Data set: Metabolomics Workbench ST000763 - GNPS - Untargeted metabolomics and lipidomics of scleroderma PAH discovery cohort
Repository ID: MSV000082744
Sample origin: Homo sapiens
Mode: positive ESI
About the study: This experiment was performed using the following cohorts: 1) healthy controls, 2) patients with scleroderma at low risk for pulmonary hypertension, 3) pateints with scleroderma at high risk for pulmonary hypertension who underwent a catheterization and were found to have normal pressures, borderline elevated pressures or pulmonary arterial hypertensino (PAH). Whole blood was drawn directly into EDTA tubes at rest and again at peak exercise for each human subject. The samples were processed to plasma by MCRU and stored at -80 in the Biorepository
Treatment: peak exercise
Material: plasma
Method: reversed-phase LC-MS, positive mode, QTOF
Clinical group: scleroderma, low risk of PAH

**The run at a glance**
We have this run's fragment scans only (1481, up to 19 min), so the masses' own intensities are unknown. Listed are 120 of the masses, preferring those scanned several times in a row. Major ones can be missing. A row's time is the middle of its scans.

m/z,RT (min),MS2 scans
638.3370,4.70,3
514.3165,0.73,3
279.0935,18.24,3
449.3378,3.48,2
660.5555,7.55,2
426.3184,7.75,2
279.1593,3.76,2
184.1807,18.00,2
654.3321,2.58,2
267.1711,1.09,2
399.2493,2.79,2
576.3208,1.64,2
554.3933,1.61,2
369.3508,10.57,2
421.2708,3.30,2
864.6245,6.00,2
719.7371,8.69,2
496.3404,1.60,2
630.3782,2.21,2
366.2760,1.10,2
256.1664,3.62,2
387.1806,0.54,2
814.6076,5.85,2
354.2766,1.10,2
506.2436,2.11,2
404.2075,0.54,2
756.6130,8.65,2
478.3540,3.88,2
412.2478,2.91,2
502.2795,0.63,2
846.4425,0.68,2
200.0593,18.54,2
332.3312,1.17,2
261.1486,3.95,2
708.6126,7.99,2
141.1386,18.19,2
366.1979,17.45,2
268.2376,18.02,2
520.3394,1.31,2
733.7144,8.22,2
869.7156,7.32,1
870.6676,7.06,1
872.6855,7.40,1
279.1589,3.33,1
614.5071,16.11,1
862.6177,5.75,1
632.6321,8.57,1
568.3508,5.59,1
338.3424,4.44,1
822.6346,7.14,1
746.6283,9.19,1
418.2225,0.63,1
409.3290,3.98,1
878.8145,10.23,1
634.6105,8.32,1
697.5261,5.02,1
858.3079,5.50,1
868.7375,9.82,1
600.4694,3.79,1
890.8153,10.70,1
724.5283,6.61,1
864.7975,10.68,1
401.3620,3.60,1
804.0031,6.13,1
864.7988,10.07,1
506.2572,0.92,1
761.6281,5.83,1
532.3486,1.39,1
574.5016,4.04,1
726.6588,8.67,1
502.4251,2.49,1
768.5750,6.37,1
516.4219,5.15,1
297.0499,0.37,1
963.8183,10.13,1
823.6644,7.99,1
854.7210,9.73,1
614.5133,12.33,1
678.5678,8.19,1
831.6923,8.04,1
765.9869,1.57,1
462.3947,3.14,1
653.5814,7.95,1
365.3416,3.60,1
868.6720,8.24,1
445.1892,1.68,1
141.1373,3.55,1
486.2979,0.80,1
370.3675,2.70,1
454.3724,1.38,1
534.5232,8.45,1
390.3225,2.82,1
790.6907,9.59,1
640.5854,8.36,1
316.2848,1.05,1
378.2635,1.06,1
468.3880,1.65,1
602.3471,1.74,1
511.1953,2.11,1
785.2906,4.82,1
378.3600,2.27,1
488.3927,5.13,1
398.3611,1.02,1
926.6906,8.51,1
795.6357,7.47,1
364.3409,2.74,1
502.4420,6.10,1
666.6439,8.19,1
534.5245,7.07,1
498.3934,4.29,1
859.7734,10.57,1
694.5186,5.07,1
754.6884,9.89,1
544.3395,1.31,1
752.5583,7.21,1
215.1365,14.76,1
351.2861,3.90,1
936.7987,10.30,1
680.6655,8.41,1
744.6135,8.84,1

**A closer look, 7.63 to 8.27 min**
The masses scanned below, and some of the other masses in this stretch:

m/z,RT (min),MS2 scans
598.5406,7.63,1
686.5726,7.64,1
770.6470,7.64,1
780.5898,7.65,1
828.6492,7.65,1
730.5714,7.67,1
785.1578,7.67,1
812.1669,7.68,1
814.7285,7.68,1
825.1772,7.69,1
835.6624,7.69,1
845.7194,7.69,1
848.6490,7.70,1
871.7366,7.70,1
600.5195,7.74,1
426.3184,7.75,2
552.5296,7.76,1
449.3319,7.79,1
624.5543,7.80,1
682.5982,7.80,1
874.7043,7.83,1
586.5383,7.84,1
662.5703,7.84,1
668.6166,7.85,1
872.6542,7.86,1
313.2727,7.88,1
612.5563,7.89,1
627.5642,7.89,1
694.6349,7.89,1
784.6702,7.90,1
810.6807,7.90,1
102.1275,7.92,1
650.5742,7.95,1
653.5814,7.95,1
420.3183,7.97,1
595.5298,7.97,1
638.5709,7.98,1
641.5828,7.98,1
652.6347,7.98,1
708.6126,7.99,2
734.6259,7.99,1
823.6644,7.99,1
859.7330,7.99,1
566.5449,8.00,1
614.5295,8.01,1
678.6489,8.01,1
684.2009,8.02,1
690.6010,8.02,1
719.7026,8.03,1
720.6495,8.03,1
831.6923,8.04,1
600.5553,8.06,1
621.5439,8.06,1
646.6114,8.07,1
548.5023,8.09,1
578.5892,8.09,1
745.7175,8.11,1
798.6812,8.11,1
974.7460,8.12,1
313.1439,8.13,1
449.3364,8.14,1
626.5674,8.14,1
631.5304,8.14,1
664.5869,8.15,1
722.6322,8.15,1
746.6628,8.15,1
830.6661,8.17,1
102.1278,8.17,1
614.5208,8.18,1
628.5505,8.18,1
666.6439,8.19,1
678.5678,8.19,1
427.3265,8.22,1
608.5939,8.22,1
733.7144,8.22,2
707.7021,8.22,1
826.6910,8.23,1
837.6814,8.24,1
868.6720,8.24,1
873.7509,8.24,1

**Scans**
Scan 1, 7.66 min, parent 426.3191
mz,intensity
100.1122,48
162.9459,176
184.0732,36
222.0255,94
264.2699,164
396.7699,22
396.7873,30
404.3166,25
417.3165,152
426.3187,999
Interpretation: By mass alone: 100.1122 C6H14N+.

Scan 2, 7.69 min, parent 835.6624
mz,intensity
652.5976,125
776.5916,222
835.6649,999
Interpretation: [M+Na]+ of SM 42:2;O2, C47H93N2O6P.
Peaks: m/z 776.5916 C44H84NNaO6P+ (C3H9N lost); m/z 835.6649 precursor

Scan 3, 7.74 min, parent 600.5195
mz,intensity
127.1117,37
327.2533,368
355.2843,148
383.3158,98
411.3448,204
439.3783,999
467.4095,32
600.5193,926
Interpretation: Lipid: TG 32:0 (C35H66O6, [M+NH4]+).
Peaks: m/z 327.2533 C19H35O4+; m/z 355.2843 C21H39O4+; m/z 383.3158 C23H43O4+; m/z 411.3448 C25H47O4+; m/z 439.3783 C27H51O4+; m/z 600.5193 precursor

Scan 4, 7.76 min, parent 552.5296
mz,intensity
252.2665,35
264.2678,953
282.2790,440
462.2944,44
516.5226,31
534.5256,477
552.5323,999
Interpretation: Probably Cer 35:1;O2, C35H69NO3, as [M+H]+.
Peaks: m/z 264.2678 C18H34N+; m/z 282.2790 C18H36NO+; m/z 534.5256 C35H68NO2+ (H2O lost); m/z 552.5323 precursor

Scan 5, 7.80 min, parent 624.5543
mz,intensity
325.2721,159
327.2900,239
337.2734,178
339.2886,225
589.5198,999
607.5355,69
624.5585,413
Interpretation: diacylglycerol; DG 35:2; C38H70O5; [M+NH4]+.
Peaks: m/z 325.2721 C20H37O3+; m/z 327.2900 C20H39O3+; m/z 337.2734 C21H37O3+; m/z 339.2886 C21H39O3+; m/z 589.5198 C38H69O4+ (H2O + NH3 lost); m/z 624.5585 precursor

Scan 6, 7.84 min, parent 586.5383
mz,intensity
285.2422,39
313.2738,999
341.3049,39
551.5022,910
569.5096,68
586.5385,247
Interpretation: DG 16:0_16:0, C35H68O5, [M+NH4]+; diacylglycerol by its class-specific fragments. Branching and the place of the chain on the backbone are not determined.
Peaks: m/z 313.2738 C19H37O3+; m/z 551.5022 C35H67O4+ (H2O + NH3 lost); m/z 586.5385 precursor

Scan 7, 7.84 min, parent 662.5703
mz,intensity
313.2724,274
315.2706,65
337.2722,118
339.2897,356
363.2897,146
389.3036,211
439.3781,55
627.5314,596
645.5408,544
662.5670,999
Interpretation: [M+NH4]+ of DG 38:4, C41H72O5 (rule-based lipid annotation).
Peaks: m/z 313.2724 C19H37O3+; m/z 315.2706 C22H35O+; m/z 337.2722 C21H37O3+; m/z 339.2897 C21H39O3+; m/z 363.2897 C23H39O3+; m/z 389.3036 C25H41O3+; m/z 439.3781 C27H51O4+; m/z 627.5314 C41H71O4+ (H2O + NH3 lost); m/z 662.5670 precursor

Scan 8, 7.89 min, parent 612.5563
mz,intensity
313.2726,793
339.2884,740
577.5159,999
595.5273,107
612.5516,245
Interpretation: The fragments point to diacylglycerol: DG 16:0_18:1, C37H70O5, [M+NH4]+.
Peaks: m/z 313.2726 C19H37O3+; m/z 339.2884 C21H39O3+; m/z 595.5273 C37H71O5+ (NH3 lost); m/z 612.5516 precursor

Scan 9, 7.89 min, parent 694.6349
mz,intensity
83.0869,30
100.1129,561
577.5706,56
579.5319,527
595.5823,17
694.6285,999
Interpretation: Formula candidates: C43H84NO5+, score 0.85. Assuming C43H84NO5+: assigned ions: 579.5319 C37H71O4+, 577.5706 C42H73+.

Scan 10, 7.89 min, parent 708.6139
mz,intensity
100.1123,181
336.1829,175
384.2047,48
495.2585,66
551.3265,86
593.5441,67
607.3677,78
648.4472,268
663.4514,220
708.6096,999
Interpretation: By mass alone: 100.1123 C6H14N+.

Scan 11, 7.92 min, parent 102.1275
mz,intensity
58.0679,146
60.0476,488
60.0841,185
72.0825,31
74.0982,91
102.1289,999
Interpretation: Tentative composition C6H16N+.

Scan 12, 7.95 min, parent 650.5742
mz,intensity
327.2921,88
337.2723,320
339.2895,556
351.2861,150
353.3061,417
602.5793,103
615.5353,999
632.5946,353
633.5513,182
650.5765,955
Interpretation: Fragments are those of a diacylglycerol. Mass fits DG 37:3, C40H72O5, as [M+NH4]+.
Peaks: m/z 337.2723 C21H37O3+; m/z 339.2895 C21H39O3+; m/z 353.3061 C22H41O3+; m/z 615.5353 C40H71O4+ (H2O + NH3 lost); m/z 650.5765 precursor

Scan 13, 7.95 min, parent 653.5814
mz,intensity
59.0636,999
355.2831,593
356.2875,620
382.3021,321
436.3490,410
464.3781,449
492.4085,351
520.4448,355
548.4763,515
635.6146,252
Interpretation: Tentative composition C39H77N2O5+. A better scan would help confirm this.

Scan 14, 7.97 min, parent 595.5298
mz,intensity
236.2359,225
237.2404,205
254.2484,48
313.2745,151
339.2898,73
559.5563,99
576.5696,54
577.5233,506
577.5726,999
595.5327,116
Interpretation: Tentative composition C37H71O5+. Much of the strong signal is not assigned to this ion.

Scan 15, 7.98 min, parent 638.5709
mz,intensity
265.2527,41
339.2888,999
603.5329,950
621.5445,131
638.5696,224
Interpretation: DG 18:1_18:1, C39H72O5, [M+NH4]+; diacylglycerol by its class-specific fragments.
Peaks: m/z 265.2527 C18H33O+; m/z 339.2888 C21H39O3+; m/z 603.5329 C39H71O4+ (H2O + NH3 lost); m/z 621.5445 C39H73O5+ (NH3 lost); m/z 638.5696 precursor

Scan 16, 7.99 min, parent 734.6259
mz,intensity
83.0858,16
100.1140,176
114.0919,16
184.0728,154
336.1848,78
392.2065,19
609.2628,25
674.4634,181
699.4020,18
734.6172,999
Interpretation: By mass alone: 114.0919 C6H12NO+, 83.0858 C6H11+.

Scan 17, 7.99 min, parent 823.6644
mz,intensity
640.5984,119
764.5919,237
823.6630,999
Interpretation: [M+Na]+ of SM 41:1;O2, C46H93N2O6P.
Peaks: m/z 764.5919 C43H84NNaO6P+ (C3H9N lost); m/z 823.6630 precursor

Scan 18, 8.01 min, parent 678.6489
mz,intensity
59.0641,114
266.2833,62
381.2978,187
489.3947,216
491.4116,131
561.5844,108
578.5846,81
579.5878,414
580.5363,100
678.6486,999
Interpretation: Reads as inorganic or metal-containing ion. A better scan would help confirm this.

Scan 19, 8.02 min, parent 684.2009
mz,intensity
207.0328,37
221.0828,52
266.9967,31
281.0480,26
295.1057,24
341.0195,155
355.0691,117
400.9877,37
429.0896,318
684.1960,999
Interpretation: Reads as siloxane background ion.

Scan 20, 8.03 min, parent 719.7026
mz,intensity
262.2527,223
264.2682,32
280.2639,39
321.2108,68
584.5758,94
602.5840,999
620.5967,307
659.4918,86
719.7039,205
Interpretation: Formula candidates: C46H91N2O3+, score 0.64. Top candidate: [M+H]+ of C46H90N2O3. Assuming C46H91N2O3+: assigned product ions: 620.5967 C40H78NO3+, 602.5840 C40H76NO2+, 262.2527 C18H32N+.

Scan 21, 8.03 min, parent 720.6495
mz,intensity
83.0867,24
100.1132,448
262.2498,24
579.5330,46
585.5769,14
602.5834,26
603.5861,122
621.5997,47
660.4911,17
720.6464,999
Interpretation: Likely formula C45H85NO5 ([M+H]+, ion C45H86NO5+).
Possible structures for C45H85NO5 [M+H]+ (probability): 0.25 CCCCCCCCC=CCCCCCCCC(=O)OCC(COCCN(CC)CC)OC(=O)CCCCCCCC=CCCCCCCCC; 0.75 none of these
Peaks: m/z 83.0867 C6H11+; m/z 100.1132 C6H14N+; m/z 579.5330 C37H71O4+; m/z 603.5861 C44H75+; m/z 621.5997 C44H77O+; m/z 720.6464 precursor

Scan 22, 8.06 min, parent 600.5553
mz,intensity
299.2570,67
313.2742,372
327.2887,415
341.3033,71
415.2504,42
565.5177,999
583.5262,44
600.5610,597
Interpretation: diacylglycerol; DG 16:0_17:0; C36H70O5; [M+NH4]+.
Peaks: m/z 299.2570 C18H35O3+; m/z 313.2742 C19H37O3+; m/z 327.2887 C20H39O3+; m/z 341.3033 C21H41O3+; m/z 565.5177 C36H69O4+ (H2O + NH3 lost); m/z 600.5610 precursor

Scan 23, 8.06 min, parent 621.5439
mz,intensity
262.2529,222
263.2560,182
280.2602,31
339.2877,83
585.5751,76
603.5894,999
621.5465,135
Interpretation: Tentative composition C39H73O5+. Much of the strong signal is not assigned to this ion.

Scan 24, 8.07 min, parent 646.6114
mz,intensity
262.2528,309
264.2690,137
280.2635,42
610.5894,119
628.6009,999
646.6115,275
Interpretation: Composition C42H80NO3+; not identified further. Class: Sphingolipids.
Peaks: m/z 262.2528 C18H32N+; m/z 264.2690 C18H34N+; m/z 280.2635 C18H34NO+; m/z 610.5894 C42H76NO+ (2 H2O lost); m/z 628.6009 C42H78NO2+ (H2O lost); m/z 646.6115 precursor

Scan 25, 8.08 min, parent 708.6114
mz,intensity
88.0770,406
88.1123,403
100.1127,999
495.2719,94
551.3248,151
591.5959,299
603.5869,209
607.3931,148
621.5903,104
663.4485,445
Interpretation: Tentative composition C43H82NO6+. Another ion of the same compound would help confirm this.
Peaks: m/z 88.1123 C5H14N+; m/z 100.1127 C6H14N+

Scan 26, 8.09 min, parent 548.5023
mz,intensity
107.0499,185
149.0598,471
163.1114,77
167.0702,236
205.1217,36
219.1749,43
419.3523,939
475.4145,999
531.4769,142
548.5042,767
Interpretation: Likely Irganox 1076, CCCCCCCCCCCCCCCCCCOC(=O)CCc1cc(C(C)(C)C)c(O)c(C(C)(C)C)c1 or a close isomer (C35H62O3, [M+NH4]+). Class: Fatty Acyls.
Possible structures for C35H62O3 [M+NH4]+ (probability): 0.39 Irganox 1076, CCCCCCCCCCCCCCCCCCOC(=O)CCc1cc(C(C)(C)C)c(O)c(C(C)(C)C)c1; 0.03 octadecyl 3-(2,3-ditert-butyl-4-hydroxyphenyl)propanoate, CCCCCCCCCCCCCCCCCCOC(=O)CCc1ccc(O)c(C(C)(C)C)c1C(C)(C)C; 0.58 none of these
Peaks: m/z 107.0499 C7H7O+; m/z 149.0598 C9H9O2+; m/z 163.1114 C11H15O+; m/z 167.0702 C9H11O3+; m/z 219.1749 C15H23O+; m/z 419.3523 C27H47O3+; m/z 475.4145 C31H55O3+ (C4H11N lost); m/z 531.4769 C35H63O3+ (NH3 lost); m/z 548.5042 precursor

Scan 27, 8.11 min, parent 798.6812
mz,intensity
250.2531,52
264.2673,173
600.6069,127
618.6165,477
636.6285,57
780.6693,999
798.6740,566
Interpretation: Level 4: C47H91NO8 | [M+H]+.
Peaks: m/z 250.2531 C17H32N+; m/z 264.2673 C18H34N+; m/z 600.6069 C41H78NO+; m/z 618.6165 C41H80NO2+; m/z 636.6285 C41H82NO3+; m/z 780.6693 C47H90NO7+ (H2O lost); m/z 798.6740 precursor

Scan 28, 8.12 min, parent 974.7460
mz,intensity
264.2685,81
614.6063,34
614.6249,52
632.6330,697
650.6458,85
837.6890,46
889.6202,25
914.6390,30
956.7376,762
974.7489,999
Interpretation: Likely formula C54H103NO13 ([M+H]+, ion C54H104NO13+).
Peaks: m/z 264.2685 C18H34N+; m/z 614.6063 C38H80NO4+; m/z 614.6249 C42H80NO+; m/z 632.6330 C42H82NO2+; m/z 650.6458 C42H84NO3+; m/z 956.7376 C54H102NO12+ (H2O lost); m/z 974.7489 precursor

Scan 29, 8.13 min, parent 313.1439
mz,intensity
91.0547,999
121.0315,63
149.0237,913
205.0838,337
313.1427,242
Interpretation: Likely Benzyl butyl phthalate, CCCCOC(=O)c1ccccc1C(=O)OCc1ccccc1 or a close isomer (C19H20O4, [M+H]+). Class: Benzene and substituted derivatives.
Possible structures for C19H20O4 [M+H]+ (probability): 0.45 Benzyl butyl phthalate, CCCCOC(=O)c1ccccc1C(=O)OCc1ccccc1; 0.55 none of these
Peaks: m/z 91.0547 C7H7+; m/z 149.0237 C8H5O3+; m/z 313.1427 precursor

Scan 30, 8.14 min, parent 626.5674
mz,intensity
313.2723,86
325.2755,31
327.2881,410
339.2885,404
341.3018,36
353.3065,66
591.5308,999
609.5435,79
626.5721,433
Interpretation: Lipid: DG 17:0_18:1 (C38H72O5, [M+NH4]+).
Peaks: m/z 313.2723 C19H37O3+; m/z 327.2881 C20H39O3+; m/z 339.2885 C21H39O3+; m/z 353.3065 C22H41O3+; m/z 609.5435 C38H73O5+ (NH3 lost); m/z 626.5721 precursor

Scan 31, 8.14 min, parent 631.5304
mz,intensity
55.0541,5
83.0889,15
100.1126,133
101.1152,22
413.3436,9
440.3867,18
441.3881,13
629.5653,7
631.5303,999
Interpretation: Composition C38H72NaO5+; not identified further. Another ion of the same compound would help confirm this.

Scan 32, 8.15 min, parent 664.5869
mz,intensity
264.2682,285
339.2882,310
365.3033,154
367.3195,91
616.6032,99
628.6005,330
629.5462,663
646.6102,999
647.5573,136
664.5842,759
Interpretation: Composition C41H78NO5+; not identified further. A better scan would help confirm this.

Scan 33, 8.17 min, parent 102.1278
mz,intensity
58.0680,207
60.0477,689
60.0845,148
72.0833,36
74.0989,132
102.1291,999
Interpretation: Tentative composition C6H16N+. Much of the strong signal is not assigned to this ion.

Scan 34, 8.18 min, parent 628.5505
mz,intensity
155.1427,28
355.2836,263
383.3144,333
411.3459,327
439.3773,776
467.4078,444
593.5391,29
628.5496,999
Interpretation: Lipid: TG 34:0 (C37H70O6, [M+NH4]+).
Peaks: m/z 355.2836 C21H39O4+; m/z 383.3144 C23H43O4+; m/z 411.3459 C25H47O4+; m/z 439.3773 C27H51O4+; m/z 467.4078 C29H55O4+

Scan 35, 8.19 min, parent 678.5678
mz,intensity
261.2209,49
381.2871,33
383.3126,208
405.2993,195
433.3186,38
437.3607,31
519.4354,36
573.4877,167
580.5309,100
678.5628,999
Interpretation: Tentative composition C41H76NO6+.
Peaks: m/z 261.2209 C18H29O+; m/z 381.2871 C22H39NO4+•; m/z 405.2993 C25H41O4+; m/z 433.3186 C26H43NO4+•; m/z 437.3607 C27H49O4+; m/z 573.4877 C37H65O4+; m/z 580.5309 C36H70NO4+ (C5H6O2 lost); m/z 678.5628 precursor

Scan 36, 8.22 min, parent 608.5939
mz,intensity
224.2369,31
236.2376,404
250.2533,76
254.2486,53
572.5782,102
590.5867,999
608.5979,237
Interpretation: Composition C39H78NO3+; not identified further. Class: Sphingolipids.
Peaks: m/z 236.2376 C16H30N+; m/z 250.2533 C17H32N+; m/z 254.2486 C16H32NO+; m/z 572.5782 C39H74NO+ (2 H2O lost); m/z 590.5867 C39H76NO2+ (H2O lost); m/z 608.5979 precursor

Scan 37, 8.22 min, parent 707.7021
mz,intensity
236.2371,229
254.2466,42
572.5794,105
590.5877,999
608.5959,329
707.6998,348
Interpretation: Formula candidates: C45H91N2O3+, score 0.43.

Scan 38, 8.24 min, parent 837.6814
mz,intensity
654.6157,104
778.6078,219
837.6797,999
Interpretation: [M+Na]+ of SM 42:1;O2, C47H95N2O6P.
Peaks: m/z 778.6078 C44H86NNaO6P+ (C3H9N lost); m/z 837.6797 precursor

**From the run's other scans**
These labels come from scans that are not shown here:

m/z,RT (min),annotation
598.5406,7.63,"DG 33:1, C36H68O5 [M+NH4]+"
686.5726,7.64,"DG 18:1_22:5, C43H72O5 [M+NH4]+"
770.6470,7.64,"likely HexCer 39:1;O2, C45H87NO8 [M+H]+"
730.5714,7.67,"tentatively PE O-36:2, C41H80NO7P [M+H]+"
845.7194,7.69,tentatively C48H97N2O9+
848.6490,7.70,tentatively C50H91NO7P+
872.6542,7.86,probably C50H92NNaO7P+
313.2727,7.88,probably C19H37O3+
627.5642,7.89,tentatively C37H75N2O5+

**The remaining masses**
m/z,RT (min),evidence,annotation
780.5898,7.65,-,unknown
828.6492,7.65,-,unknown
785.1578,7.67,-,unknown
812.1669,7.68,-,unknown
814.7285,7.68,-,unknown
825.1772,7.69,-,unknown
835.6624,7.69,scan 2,"SM 42:2;O2, C47H93N2O6P [M+Na]+"
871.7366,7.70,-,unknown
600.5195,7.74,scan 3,"TG 32:0, C35H66O6 [M+NH4]+"
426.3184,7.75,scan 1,unknown
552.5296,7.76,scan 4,"likely Cer 35:1;O2, C35H69NO3 [M+H]+"
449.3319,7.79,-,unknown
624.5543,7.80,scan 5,"DG 35:2, C38H70O5 [M+NH4]+"
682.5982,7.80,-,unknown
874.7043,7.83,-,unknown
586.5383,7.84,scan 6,"DG 16:0_16:0, C35H68O5 [M+NH4]+"
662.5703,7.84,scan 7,"DG 38:4, C41H72O5 [M+NH4]+"
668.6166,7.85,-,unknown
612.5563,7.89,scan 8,"DG 16:0_18:1, C37H70O5 [M+NH4]+"
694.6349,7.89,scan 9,unknown
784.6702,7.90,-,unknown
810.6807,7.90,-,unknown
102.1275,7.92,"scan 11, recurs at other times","tentatively C6H16N+ (perhaps background, or a peak's tail)"
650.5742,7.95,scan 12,"DG 37:3, C40H72O5 [M+NH4]+"
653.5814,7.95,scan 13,tentatively C39H77N2O5+
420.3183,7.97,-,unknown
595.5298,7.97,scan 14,tentatively C37H71O5+ (the spectrum may be mixed)
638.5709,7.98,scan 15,"DG 18:1_18:1, C39H72O5 [M+NH4]+"
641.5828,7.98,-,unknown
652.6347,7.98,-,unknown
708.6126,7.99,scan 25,tentatively C43H82NO6+
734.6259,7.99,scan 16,unknown
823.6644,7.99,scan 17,"SM 41:1;O2, C46H93N2O6P [M+Na]+"
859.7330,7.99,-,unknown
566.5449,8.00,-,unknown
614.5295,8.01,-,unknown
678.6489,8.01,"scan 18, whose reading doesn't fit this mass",unknown
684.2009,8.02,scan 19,probably a siloxane background ion
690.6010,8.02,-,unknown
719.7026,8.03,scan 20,unknown
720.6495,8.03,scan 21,probably C45H85NO5 [M+H]+
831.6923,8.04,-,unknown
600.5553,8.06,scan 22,"DG 16:0_17:0, C36H70O5 [M+NH4]+"
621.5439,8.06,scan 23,tentatively C39H73O5+ (the spectrum may be mixed)
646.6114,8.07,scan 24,C42H80NO3+
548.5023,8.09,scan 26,"likely Irganox 1076 or an isomer, C35H62O3 [M+NH4]+, usually a lab contaminant"
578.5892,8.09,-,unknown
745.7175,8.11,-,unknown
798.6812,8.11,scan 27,probably C47H91NO8 [M+H]+
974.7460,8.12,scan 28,probably C54H103NO13 [M+H]+
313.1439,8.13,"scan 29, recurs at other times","likely Benzyl butyl phthalate or an isomer, C19H20O4 [M+H]+, usually a lab contaminant (perhaps background, or a peak's tail)"
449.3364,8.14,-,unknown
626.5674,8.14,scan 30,"DG 17:0_18:1, C38H72O5 [M+NH4]+"
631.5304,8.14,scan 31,probably C38H72NaO5+
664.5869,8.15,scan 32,probably C41H78NO5+
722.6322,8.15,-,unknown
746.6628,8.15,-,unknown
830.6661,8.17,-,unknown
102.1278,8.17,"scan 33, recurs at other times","tentatively C6H16N+ (the spectrum may be mixed) (perhaps background, or a peak's tail)"
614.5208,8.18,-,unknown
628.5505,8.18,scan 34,"TG 34:0, C37H70O6 [M+NH4]+"
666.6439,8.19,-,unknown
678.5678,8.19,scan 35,tentatively C41H76NO6+
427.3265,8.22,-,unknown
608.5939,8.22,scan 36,C39H78NO3+
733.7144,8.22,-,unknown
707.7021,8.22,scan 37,unknown
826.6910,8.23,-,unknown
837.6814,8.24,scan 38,"SM 42:1;O2, C47H95N2O6P [M+Na]+"
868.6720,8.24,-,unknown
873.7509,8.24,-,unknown